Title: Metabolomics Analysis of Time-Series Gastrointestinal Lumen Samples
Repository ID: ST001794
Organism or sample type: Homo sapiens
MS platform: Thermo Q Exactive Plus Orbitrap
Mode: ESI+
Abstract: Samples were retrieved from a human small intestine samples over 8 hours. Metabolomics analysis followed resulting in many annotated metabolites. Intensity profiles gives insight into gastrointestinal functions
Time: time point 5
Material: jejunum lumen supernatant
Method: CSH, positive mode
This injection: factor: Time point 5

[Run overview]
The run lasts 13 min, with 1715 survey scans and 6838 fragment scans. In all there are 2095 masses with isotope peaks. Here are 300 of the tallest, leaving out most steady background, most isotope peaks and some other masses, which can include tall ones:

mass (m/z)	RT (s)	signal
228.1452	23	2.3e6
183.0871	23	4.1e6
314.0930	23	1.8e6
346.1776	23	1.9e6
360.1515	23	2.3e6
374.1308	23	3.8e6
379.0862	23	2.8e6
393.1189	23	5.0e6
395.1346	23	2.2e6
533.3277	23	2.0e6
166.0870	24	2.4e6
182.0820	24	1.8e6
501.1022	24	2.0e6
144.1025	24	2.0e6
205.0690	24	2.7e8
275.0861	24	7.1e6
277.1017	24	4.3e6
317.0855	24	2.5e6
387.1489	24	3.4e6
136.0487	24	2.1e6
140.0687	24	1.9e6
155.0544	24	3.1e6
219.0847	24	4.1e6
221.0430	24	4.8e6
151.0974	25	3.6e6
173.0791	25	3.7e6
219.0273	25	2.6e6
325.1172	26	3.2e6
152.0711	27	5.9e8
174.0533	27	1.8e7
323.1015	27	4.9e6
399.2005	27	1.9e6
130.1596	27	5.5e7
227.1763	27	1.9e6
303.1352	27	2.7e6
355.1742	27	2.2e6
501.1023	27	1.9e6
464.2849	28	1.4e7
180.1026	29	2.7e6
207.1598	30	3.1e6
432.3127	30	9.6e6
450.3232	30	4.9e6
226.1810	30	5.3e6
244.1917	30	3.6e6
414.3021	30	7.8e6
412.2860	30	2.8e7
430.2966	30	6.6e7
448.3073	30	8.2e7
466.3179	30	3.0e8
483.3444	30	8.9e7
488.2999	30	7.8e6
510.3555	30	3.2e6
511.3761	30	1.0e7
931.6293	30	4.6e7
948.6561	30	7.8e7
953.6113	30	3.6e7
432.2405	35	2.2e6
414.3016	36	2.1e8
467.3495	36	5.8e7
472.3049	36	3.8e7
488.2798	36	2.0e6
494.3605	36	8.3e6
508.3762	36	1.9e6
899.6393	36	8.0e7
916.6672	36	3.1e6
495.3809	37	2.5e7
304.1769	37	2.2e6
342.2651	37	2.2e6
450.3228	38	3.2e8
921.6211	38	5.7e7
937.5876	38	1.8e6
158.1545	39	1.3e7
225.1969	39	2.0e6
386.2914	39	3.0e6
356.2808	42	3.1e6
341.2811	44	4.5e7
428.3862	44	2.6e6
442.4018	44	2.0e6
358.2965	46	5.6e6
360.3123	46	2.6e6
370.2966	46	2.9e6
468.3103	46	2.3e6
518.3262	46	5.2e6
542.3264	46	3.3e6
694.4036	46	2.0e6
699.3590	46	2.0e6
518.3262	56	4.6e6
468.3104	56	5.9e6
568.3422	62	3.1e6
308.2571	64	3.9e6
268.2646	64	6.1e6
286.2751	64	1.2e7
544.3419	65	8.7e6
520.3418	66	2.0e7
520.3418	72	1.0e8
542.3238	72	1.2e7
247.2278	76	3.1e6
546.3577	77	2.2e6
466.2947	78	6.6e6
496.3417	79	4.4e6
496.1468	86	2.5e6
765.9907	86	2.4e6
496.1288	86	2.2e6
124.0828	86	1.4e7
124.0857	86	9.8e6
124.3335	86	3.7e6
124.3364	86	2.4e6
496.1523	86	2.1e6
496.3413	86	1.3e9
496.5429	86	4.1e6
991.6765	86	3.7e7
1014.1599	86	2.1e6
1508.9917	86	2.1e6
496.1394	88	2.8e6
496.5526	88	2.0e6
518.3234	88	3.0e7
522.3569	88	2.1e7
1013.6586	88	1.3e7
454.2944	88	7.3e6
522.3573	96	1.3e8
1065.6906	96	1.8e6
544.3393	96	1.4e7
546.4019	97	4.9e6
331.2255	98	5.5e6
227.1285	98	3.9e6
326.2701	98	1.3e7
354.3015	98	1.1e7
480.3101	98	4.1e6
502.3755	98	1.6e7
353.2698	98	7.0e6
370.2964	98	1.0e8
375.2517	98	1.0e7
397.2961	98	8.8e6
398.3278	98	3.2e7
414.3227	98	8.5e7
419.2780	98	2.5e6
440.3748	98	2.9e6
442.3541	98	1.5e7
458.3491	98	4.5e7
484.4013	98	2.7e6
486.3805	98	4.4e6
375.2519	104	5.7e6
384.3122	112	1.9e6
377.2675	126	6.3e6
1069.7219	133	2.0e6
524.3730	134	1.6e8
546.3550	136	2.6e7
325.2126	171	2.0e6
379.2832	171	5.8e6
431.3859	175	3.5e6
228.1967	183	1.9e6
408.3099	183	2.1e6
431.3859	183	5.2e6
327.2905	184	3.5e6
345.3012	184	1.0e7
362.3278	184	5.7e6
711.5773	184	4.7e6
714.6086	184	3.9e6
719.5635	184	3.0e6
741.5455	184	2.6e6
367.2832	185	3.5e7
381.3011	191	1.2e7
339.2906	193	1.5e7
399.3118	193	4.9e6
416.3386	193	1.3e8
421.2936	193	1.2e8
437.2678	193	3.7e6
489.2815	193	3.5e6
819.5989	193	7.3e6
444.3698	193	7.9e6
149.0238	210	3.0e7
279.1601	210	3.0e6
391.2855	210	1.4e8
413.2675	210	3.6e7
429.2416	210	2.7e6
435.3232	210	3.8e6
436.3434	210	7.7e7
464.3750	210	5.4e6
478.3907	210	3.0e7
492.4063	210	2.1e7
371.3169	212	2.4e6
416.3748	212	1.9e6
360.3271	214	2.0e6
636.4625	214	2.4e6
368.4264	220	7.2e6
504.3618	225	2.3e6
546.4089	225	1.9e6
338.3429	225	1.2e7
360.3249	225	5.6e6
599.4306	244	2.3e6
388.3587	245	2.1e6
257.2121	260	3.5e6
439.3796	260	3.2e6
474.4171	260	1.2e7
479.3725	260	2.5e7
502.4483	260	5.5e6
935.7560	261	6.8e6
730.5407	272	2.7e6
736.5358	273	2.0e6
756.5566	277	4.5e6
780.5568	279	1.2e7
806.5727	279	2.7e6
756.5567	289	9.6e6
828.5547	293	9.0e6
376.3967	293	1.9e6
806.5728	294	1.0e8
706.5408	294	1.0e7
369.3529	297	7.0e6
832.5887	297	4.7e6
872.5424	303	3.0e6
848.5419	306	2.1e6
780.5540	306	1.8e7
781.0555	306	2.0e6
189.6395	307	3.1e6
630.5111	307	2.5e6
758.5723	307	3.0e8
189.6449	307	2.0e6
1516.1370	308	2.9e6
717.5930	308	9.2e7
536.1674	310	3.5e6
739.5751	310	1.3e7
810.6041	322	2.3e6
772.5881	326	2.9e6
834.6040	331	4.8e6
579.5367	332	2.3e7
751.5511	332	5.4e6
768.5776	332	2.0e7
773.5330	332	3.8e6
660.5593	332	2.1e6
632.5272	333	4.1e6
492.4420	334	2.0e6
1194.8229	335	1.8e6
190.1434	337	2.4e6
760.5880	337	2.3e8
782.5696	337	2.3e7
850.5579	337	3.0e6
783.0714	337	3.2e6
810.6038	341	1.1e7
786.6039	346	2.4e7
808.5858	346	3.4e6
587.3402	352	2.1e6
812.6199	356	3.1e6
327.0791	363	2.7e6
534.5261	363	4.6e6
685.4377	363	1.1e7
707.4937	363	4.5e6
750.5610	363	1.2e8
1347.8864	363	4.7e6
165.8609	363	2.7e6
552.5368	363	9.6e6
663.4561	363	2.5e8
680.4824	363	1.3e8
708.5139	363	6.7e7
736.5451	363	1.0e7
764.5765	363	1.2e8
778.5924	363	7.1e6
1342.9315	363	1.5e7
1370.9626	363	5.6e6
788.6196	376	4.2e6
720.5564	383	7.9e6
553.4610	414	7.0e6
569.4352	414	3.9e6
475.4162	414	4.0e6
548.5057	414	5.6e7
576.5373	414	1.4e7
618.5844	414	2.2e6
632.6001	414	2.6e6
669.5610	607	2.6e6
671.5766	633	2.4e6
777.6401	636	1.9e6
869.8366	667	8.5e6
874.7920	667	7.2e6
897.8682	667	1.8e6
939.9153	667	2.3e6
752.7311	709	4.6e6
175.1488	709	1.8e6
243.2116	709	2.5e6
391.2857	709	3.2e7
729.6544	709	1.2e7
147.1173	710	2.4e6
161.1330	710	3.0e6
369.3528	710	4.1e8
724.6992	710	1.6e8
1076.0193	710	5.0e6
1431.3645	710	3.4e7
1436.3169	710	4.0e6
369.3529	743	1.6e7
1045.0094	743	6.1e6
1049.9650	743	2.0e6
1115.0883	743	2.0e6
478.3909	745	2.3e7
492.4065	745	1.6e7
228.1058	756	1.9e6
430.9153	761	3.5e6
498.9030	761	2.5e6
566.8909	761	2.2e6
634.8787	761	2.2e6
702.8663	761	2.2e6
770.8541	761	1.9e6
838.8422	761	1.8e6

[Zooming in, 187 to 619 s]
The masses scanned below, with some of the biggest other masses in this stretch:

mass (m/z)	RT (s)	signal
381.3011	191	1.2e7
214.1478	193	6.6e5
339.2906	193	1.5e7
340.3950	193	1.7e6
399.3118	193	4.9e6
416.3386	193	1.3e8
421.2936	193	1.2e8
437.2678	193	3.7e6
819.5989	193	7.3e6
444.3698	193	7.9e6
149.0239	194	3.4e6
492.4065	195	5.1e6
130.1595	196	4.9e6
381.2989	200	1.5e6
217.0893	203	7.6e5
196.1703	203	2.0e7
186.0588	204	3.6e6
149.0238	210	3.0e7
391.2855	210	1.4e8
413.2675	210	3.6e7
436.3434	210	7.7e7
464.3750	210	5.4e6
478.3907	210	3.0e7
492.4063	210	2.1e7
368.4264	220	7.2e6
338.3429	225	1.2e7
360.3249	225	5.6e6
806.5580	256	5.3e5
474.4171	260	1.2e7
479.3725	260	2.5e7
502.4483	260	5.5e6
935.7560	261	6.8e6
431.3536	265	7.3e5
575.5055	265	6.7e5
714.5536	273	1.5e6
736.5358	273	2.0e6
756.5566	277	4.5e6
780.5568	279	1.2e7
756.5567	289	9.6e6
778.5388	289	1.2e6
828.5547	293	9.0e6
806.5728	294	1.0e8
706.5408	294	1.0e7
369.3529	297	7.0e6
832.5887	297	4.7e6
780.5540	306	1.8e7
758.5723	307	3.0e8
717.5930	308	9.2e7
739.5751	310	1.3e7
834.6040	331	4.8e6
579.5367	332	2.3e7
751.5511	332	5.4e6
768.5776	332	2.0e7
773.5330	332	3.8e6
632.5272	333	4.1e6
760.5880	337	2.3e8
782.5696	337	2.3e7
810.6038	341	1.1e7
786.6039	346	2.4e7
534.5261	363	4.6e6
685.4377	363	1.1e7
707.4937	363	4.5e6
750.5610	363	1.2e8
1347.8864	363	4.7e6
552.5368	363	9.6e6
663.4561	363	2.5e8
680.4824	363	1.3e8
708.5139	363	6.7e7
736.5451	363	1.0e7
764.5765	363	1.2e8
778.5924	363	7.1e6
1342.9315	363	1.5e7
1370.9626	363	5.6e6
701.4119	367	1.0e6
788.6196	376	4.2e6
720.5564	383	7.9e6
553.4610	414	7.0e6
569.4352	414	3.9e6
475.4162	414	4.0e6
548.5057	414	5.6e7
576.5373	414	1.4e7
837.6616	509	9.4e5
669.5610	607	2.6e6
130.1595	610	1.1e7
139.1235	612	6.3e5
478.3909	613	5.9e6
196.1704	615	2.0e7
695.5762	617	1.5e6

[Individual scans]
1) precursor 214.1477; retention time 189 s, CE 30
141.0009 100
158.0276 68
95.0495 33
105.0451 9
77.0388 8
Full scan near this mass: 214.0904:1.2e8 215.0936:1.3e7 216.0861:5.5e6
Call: Unassigned. The spectrum may be mixed.

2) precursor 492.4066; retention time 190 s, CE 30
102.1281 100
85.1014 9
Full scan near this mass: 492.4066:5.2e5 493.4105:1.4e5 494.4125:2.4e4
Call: Best ion formula, uncertain: C30H54NO4+. (p = 0.50)

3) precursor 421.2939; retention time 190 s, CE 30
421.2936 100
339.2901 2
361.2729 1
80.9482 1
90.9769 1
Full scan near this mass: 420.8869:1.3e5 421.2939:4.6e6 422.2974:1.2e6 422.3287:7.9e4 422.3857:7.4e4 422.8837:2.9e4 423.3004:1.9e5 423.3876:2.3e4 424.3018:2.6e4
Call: Precursor loses C2H4O2 to 361.2729. Best ion formula, uncertain: C23H42NaO5+.

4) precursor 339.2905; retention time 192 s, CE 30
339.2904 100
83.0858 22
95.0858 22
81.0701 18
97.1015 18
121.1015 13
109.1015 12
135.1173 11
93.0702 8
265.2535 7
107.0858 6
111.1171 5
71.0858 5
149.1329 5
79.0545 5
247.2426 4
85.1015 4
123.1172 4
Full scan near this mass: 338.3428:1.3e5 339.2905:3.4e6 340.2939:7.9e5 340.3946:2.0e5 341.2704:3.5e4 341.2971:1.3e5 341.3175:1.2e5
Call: Elutes with scan 3, which has this ion among its fragments, so it may be a piece broken off in the ion source. Going by this scan only: The ion is C21H39O3+. (p = 1.00) Class: Glycerolipids. May be an in-source fragment.

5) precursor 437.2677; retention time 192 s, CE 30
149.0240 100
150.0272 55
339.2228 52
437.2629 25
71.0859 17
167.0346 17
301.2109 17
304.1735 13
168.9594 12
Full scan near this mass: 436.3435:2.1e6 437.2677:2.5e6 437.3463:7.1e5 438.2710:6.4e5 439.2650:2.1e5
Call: Appears at about the same time as scan 3, and the two masses fit one molecule, C23H42O5, as [M+Na]+ there and [M+K]+ here. The ion is then C23H42KO5+.

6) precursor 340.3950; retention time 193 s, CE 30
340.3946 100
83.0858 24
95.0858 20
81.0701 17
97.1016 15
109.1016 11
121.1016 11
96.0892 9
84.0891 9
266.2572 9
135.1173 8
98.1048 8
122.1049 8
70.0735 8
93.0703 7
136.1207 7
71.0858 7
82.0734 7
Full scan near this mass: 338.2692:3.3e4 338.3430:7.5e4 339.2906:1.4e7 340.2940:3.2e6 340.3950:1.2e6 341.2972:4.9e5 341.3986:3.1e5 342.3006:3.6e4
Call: Fragments with one fitting formula: 109.1016 C8H13+, 97.1016 C7H13+, 95.0858 C7H11+, 83.0858 C6H11+, 81.0701 C6H9+. Formula candidates: C23H50N+, score 0.66. The spectrum may be mixed.

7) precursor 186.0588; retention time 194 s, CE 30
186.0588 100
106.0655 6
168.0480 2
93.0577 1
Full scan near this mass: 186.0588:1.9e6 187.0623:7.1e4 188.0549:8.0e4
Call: Precursor loses H2O to 168.0480. Best ion formula, uncertain: C8H12NO2S+. The call may need more than this one scan. (p = 0.84)

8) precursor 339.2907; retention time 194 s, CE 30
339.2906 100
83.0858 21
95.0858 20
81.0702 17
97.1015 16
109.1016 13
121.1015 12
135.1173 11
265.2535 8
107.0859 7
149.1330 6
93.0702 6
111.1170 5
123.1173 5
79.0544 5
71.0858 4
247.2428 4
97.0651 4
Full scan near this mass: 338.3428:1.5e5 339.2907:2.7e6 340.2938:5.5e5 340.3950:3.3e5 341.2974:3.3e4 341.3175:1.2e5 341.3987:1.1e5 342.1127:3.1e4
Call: Comes out with scan 3, whose fragments include this mass, so it may be a piece formed before the scan. From this scan alone: The ion is C21H39O3+. May be an in-source fragment. (p = 1.00)

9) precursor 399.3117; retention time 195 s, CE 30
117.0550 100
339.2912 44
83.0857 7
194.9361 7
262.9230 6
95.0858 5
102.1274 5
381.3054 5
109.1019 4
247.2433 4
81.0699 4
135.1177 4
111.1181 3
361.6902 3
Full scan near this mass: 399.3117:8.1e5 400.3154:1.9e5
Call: Elutes with scan 3, and together they fit one molecule, C23H42O5, as [M+Na]+ there and [M+H]+ here. That would make the ion C23H43O5+.

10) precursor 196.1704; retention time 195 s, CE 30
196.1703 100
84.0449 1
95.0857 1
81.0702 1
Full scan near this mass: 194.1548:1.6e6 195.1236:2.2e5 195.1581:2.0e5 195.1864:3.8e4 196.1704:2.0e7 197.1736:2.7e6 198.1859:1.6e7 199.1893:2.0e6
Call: The ion is C12H22NO+. (p = 1.00)

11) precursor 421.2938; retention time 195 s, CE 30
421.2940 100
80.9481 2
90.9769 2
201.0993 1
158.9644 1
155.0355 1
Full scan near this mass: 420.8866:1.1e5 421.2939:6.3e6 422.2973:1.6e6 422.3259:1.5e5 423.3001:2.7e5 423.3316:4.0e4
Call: Best ion formula, uncertain: C23H42NaO5+. This scan alone may not settle the call.

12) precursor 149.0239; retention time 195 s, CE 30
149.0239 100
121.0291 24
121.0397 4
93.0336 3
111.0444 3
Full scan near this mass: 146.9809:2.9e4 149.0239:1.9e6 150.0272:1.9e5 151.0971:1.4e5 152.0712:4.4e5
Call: The ion is C8H5O3+. May be an in-source fragment. (p = 1.00)

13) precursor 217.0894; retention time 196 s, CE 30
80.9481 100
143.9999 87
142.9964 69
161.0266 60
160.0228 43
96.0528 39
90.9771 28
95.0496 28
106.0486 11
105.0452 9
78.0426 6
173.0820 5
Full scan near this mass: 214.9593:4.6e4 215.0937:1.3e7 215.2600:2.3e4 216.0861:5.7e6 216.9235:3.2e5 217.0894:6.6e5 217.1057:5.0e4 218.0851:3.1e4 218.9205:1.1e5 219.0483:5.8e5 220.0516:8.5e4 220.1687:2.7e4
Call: Precursor loses C4H8 to 161.0266. Fragments with one fitting formula: 95.0496 C6H7O+.

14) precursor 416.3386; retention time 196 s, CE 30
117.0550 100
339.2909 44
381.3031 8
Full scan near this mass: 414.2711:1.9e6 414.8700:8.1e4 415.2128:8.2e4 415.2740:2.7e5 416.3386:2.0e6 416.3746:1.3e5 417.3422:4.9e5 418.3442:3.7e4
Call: Comes out with scan 3, and together they fit one molecule, C23H42O5, as [M+Na]+ there and [M+NH4]+ here. The ion is then C23H46NO5+.

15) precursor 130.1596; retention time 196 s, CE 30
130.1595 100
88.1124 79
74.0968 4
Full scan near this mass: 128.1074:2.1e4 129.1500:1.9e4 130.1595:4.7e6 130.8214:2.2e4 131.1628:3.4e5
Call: The ion is C8H20N+. (p = 1.00) Class: Organonitrogen compounds.

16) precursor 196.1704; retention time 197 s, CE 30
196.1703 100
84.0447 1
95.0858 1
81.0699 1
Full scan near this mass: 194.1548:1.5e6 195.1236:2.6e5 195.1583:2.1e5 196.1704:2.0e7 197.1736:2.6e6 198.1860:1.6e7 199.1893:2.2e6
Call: The ion is C12H22NO+. (p = 1.00)

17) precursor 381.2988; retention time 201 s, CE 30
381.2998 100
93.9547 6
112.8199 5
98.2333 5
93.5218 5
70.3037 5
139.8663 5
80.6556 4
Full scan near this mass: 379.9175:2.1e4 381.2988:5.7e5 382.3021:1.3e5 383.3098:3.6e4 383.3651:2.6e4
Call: The ion is C21H42NaO4+. This scan alone may not settle the call.

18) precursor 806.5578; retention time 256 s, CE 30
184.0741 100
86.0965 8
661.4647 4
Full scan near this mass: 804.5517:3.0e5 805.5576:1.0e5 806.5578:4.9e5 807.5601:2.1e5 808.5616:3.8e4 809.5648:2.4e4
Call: C42H81NO11P+; most likely C42H80NO11P as [M+H]+. No structure assigned. (p = 0.77) Class: Glycerophospholipids.

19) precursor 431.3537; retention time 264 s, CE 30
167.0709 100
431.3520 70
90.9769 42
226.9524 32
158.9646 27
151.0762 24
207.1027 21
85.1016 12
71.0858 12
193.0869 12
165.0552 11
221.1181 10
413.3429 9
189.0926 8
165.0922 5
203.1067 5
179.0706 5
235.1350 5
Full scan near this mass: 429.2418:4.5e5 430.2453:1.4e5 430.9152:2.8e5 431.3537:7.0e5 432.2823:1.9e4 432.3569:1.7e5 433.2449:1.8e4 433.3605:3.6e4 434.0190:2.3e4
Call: Best ion formula, uncertain: C28H47O3+. (p = 0.68).
Structure candidates for C28H46O3 [M+H]+, most likely first: CC(=CCC1=C(O)C(C)=C(C)C(=O)C1=O)CCCC(C)CCCC(C)CCCC(C)C, p=0.28 | CC1=C(C)C2=C(CCC(C)(CCCC(C)CCCC(C)CCCC(C)C)O2)C(=O)C1=O, p=0.16 | COC1=C(CC=C(C)CCCC(C)CCCC(C)CCCC(C)C)C(=O)C(C)=CC1=O, p=0.04 | none of these, p=0.52

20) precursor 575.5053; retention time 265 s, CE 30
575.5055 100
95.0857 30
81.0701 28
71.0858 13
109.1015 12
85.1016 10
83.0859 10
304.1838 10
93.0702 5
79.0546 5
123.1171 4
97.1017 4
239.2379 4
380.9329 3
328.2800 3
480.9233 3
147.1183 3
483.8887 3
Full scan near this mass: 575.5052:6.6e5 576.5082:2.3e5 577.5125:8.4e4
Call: Best ion formula, uncertain: C37H67O4+.

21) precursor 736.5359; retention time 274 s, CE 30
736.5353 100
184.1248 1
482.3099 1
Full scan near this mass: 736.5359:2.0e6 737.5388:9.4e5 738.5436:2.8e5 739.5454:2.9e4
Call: A weak lead: HexCer 34:2;O3, C40H75NO9, [M+Na]+. This ion alone may not settle the call. (p = 0.68)

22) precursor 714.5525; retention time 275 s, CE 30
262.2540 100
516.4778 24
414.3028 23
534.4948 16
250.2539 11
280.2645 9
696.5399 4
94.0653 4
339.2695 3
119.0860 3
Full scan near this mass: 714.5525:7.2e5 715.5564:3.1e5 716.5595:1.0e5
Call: Elutes with scan 21, and together they fit one molecule, C40H75NO9, as [M+Na]+ there and [M+H]+ here. Likely the lipid HexCer 34:2;O3 (C40H75NO9, [M+H]+). (p = 0.70)

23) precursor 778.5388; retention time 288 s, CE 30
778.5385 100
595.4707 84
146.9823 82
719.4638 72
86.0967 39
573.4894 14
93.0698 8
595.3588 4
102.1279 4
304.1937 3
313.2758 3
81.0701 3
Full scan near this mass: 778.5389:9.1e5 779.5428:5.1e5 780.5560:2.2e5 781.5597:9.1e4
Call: Precursor loses C3H9N to 719.4638. Best ion formula, uncertain: C42H78NNaO8P+. (p = 0.51)

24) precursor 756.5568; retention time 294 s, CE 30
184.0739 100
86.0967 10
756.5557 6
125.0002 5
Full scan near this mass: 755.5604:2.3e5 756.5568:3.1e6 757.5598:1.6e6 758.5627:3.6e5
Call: PC 34:3, C42H78NO8P, [M+H]+; phosphatidylcholine by its class-specific fragments.

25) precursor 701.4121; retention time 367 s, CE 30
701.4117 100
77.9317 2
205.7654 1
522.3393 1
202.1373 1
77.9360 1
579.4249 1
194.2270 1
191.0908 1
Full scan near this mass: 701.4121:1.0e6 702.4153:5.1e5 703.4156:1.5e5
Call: The ion is C42H63KO4P+. This ion alone may not settle the call.

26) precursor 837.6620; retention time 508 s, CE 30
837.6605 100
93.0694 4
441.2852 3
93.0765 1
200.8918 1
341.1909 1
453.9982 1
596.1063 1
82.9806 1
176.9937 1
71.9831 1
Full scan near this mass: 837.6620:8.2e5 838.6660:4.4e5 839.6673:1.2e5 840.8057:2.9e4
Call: [M+Na]+ of C51H90O7; probably Sitoindoside I, CCCCCCCCCCCCCCCC(=O)OCC1OC(OC2CCC3(C)C(=CCC4C3CCC3(C)C(C(C)CCC(CC)C(C)C)CCC43)C2)C(O)C(O)C1O or a near isomer. (p = 0.81). Class: Steroids and steroid derivatives.
Structure candidates for C51H90O7 [M+Na]+, most likely first: Sitoindoside I, CCCCCCCCCCCCCCCC(=O)OCC1OC(OC2CCC3(C)C(=CCC4C3CCC3(C)C(C(C)CCC(CC)C(C)C)CCC43)C2)C(O)C(O)C1O, p=0.31 | CCCCCCCCCCCCCCCC(=O)OC1C(OC2CCC3(C)C(=CCC4C3CCC3(C)C(C(C)CCC(CC)C(C)C)CCC43)C2)OC(CO)C(O)C1O, p=0.06 | CCCCCCCCCCCCCCCC(=O)OC1C(CO)OC(OC2CCC3(C)C(=CCC4C3CCC3(C)C(C(C)CCC(CC)C(C)C)CCC43)C2)C(O)C1O, p=0.05 | CCCCCCCCCCCCCCCC(=O)OC1C(O)C(CO)OC(OC2CCC3(C)C(=CCC4C3CCC3(C)C(C(C)CCC(CC)C(C)C)CCC43)C2)C1O, p=0.04 | CCC(CCC(C)C1CCC2C3CC=C4CC(OC5OC(COC(=O)CCCCCCCCCCCCC(C)C)C(O)C(O)C5O)CCC4(C)C3CCC12C)C(C)C, p=0.04 | none of these, p=0.50

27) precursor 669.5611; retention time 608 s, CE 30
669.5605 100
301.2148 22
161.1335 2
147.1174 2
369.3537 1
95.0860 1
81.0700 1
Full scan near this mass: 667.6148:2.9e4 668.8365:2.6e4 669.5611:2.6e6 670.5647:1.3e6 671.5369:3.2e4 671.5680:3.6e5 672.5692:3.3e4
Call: A weak lead: CE 18:3, C45H74O2, [M+Na]+. (p = 0.54)

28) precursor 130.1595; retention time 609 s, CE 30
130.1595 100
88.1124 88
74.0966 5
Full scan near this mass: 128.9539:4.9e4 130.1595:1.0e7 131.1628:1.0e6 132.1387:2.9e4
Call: The ion is C8H20N+. (p = 1.00) Class: Organonitrogen compounds.

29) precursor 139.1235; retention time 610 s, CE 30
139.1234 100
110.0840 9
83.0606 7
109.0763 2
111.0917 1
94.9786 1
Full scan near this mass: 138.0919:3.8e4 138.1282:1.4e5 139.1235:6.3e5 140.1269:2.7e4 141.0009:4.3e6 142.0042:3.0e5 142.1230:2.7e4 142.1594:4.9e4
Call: C8H15N2+; most likely C8H14N2 as [M+H]+. No structure assigned. (p = 0.81)

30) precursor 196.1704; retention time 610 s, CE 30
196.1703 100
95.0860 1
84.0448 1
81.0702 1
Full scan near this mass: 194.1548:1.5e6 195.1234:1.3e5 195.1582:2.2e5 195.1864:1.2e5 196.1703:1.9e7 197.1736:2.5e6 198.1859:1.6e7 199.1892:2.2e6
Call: The ion is C12H22NO+. (p = 1.00)

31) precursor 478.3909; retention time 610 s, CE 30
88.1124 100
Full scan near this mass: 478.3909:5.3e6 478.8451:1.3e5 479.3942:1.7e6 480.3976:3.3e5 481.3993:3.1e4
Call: The ion is C29H52NO4+. (p = 0.92)

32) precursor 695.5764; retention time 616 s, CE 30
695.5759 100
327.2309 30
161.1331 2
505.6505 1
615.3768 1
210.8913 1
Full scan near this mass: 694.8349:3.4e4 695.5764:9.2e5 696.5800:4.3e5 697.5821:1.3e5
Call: Likely the lipid CE 20:4 (C47H76O2, [M+Na]+). This scan alone may not settle the call. (p = 0.75)

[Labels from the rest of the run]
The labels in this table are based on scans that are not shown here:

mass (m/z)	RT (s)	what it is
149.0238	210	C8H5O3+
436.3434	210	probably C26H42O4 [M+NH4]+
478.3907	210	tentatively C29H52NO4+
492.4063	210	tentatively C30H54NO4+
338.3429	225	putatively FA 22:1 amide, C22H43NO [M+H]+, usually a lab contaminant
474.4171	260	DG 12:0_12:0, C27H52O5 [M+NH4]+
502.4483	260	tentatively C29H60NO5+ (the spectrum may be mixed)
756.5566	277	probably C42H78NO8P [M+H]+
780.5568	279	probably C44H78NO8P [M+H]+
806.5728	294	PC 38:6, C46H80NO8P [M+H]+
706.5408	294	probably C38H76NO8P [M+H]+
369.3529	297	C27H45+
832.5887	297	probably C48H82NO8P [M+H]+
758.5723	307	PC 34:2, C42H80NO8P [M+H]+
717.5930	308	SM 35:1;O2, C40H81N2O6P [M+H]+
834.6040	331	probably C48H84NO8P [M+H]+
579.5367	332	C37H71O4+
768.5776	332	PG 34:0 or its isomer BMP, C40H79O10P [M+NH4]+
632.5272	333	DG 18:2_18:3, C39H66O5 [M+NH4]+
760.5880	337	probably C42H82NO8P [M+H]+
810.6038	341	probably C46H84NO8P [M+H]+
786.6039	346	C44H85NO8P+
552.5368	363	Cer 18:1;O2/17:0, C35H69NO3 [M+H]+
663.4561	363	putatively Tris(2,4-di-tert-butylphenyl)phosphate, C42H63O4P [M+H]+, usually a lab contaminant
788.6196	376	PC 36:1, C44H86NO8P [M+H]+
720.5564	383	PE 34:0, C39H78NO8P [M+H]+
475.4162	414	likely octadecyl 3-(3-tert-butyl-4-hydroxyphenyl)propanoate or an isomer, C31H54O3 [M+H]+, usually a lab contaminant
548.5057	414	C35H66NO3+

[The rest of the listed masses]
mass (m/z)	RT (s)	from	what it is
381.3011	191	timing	probably [M+H-H2O]+ of the molecule that gives 416.3386 (C23H42O5)
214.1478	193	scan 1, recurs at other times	unknown (perhaps background, or a peak's tail)
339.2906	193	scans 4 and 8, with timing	C21H39O3+, probably an in-source fragment of the molecule that gives 416.3386 (C23H42O5)
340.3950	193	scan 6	unknown
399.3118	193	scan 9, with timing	probably [M+H]+ of the molecule that gives 416.3386 (C23H42O5)
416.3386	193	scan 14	C23H46NO5+, which with 399.3118, 421.2936, 437.2678, 381.3011, 819.5989 and 339.2906 fits [M+NH4]+ of C23H42O5
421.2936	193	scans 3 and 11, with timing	probably [M+Na]+ of the molecule that gives 416.3386 (C23H42O5)
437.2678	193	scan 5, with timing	probably [M+K]+ of the molecule that gives 416.3386 (C23H42O5)
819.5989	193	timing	probably [2M+Na]+ of the molecule that gives 416.3386 (C23H42O5)
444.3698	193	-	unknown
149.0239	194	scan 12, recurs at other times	C8H5O3+ (perhaps background, or a peak's tail)
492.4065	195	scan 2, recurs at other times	tentatively C30H54NO4+ (perhaps background, or a peak's tail)
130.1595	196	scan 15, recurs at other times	C8H20N+ (perhaps background, or a peak's tail)
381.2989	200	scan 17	probably C21H42NaO4+
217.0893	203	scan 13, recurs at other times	unknown (perhaps background, or a peak's tail)
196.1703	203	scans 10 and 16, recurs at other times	C12H22NO+ (perhaps background, or a peak's tail)
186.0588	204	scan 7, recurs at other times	tentatively C8H12NO2S+ (perhaps background, or a peak's tail)
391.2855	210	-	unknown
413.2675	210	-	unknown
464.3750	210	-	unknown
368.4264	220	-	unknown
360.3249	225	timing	probably [M+Na]+ of the molecule that gives 338.3429 (putatively FA 22:1 amide), usually a lab contaminant
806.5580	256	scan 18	probably C42H80NO11P [M+H]+
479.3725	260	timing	probably [M+Na]+ of the molecule that gives 474.4171 (DG 12:0_12:0)
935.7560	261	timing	probably [2M+Na]+ of the molecule that gives 474.4171 (DG 12:0_12:0)
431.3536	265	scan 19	tentatively C28H47O3+
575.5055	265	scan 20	tentatively C37H67O4+
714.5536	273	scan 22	likely HexCer 34:2;O3, C40H75NO9 [M+H]+
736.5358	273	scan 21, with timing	probably [M+Na]+ of the molecule that gives 714.5536 (likely HexCer 34:2;O3)
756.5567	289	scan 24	PC 34:3, C42H78NO8P [M+H]+
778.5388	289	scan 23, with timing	probably [M+Na]+ of the molecule that gives 756.5567 (PC 34:3)
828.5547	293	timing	probably [M+Na]+ of the molecule that gives 806.5728 (PC 38:6)
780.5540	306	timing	probably [M+Na]+ of the molecule that gives 758.5723 (PC 34:2)
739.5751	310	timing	probably [M+Na]+ of the molecule that gives 717.5930 (SM 35:1;O2)
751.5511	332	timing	probably [M+H]+ of the molecule that gives 768.5776 (PG 34:0 or its isomer BMP)
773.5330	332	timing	probably [M+Na]+ of the molecule that gives 768.5776 (PG 34:0 or its isomer BMP)
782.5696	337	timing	probably [M+Na]+ of the molecule that gives 760.5880 (C42H82NO8P)
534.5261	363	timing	probably [M+H-H2O]+ of the molecule that gives 552.5368 (Cer 18:1;O2/17:0)
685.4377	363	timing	probably [M+Na]+ of the molecule that gives 663.4561 (putatively Tris(2,4-di-tert-butylphenyl)phosphate), usually a lab contaminant
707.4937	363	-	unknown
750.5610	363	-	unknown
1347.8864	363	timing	probably [2M+Na]+ of the molecule that gives 663.4561 (putatively Tris(2,4-di-tert-butylphenyl)phosphate), usually a lab contaminant
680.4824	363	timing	probably [M+NH4]+ of the molecule that gives 663.4561 (putatively Tris(2,4-di-tert-butylphenyl)phosphate), usually a lab contaminant
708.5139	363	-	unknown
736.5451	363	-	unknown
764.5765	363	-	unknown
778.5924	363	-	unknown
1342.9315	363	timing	probably [2M+NH4]+ of the molecule that gives 663.4561 (putatively Tris(2,4-di-tert-butylphenyl)phosphate), usually a lab contaminant
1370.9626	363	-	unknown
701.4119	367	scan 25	probably C42H63KO4P+
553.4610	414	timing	probably [M+Na]+ of the molecule that gives 548.5057 (C35H62O3)
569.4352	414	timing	probably [M+K]+ of the molecule that gives 548.5057 (C35H62O3)
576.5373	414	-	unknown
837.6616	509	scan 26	likely Sitoindoside I or an isomer, C51H90O7 [M+Na]+
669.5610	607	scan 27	tentatively CE 18:3, C45H74O2 [M+Na]+
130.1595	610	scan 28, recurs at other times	C8H20N+ (perhaps background, or a peak's tail)
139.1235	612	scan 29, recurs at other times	probably C8H14N2 [M+H]+ (perhaps background, or a peak's tail)
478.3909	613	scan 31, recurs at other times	C29H52NO4+ (perhaps background, or a peak's tail)
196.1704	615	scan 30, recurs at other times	C12H22NO+ (perhaps background, or a peak's tail)
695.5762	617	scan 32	likely CE 20:4, C47H76O2 [M+Na]+

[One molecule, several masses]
- At 193 s, 7 masses probably come from one molecule, C23H42O5: 416.3386 [M+NH4]+, 399.3118 [M+H]+, 421.2936 [M+Na]+, 437.2678 [M+K]+, 381.3011 [M+H-H2O]+, 819.5989 [2M+Na]+ and 339.2906 fragment.
- At 225 s, 2 masses probably come from one molecule, putatively FA 22:1 amide (C22H43NO), usually a lab contaminant: 338.3429 [M+H]+ and 360.3249 [M+Na]+.
- At 260 s, 3 masses probably come from one molecule, DG 12:0_12:0 (C27H52O5): 474.4171 [M+NH4]+, 479.3725 [M+Na]+ and 935.7560 [2M+Na]+.
- At 273 s, 2 masses probably come from one molecule, likely HexCer 34:2;O3 (C40H75NO9): 714.5536 [M+H]+ and 736.5358 [M+Na]+.
- At 289 s, 2 masses probably come from one molecule, PC 34:3 (C42H78NO8P): 756.5567 [M+H]+ and 778.5388 [M+Na]+.
- At 294 s, 2 masses probably come from one molecule, PC 38:6 (C46H80NO8P): 806.5728 [M+H]+ and 828.5547 [M+Na]+.
- At 307 s, 2 masses probably come from one molecule, PC 34:2 (C42H80NO8P): 758.5723 [M+H]+ and 780.5540 [M+Na]+.
- At 308 s, 2 masses probably come from one molecule, SM 35:1;O2 (C40H81N2O6P): 717.5930 [M+H]+ and 739.5751 [M+Na]+.
- At 332 s, 3 masses probably come from one molecule, PG 34:0 or its isomer BMP (C40H79O10P): 768.5776 [M+NH4]+, 751.5511 [M+H]+ and 773.5330 [M+Na]+.
- At 337 s, 2 masses probably come from one molecule, C42H82NO8P: 760.5880 [M+H]+ and 782.5696 [M+Na]+.
- At 363 s, 5 masses probably come from one molecule, putatively Tris(2,4-di-tert-butylphenyl)phosphate (C42H63O4P), usually a lab contaminant: 663.4561 [M+H]+, 685.4377 [M+Na]+, 680.4824 [M+NH4]+, 1347.8864 [2M+Na]+ and 1342.9315 [2M+NH4]+.
- At 363 s, 2 masses probably come from one molecule, Cer 18:1;O2/17:0 (C35H69NO3): 552.5368 [M+H]+ and 534.5261 [M+H-H2O]+.
- At 414 s, 3 masses probably come from one molecule, C35H62O3: 548.5057 [M+NH4]+, 553.4610 [M+Na]+ and 569.4352 [M+K]+.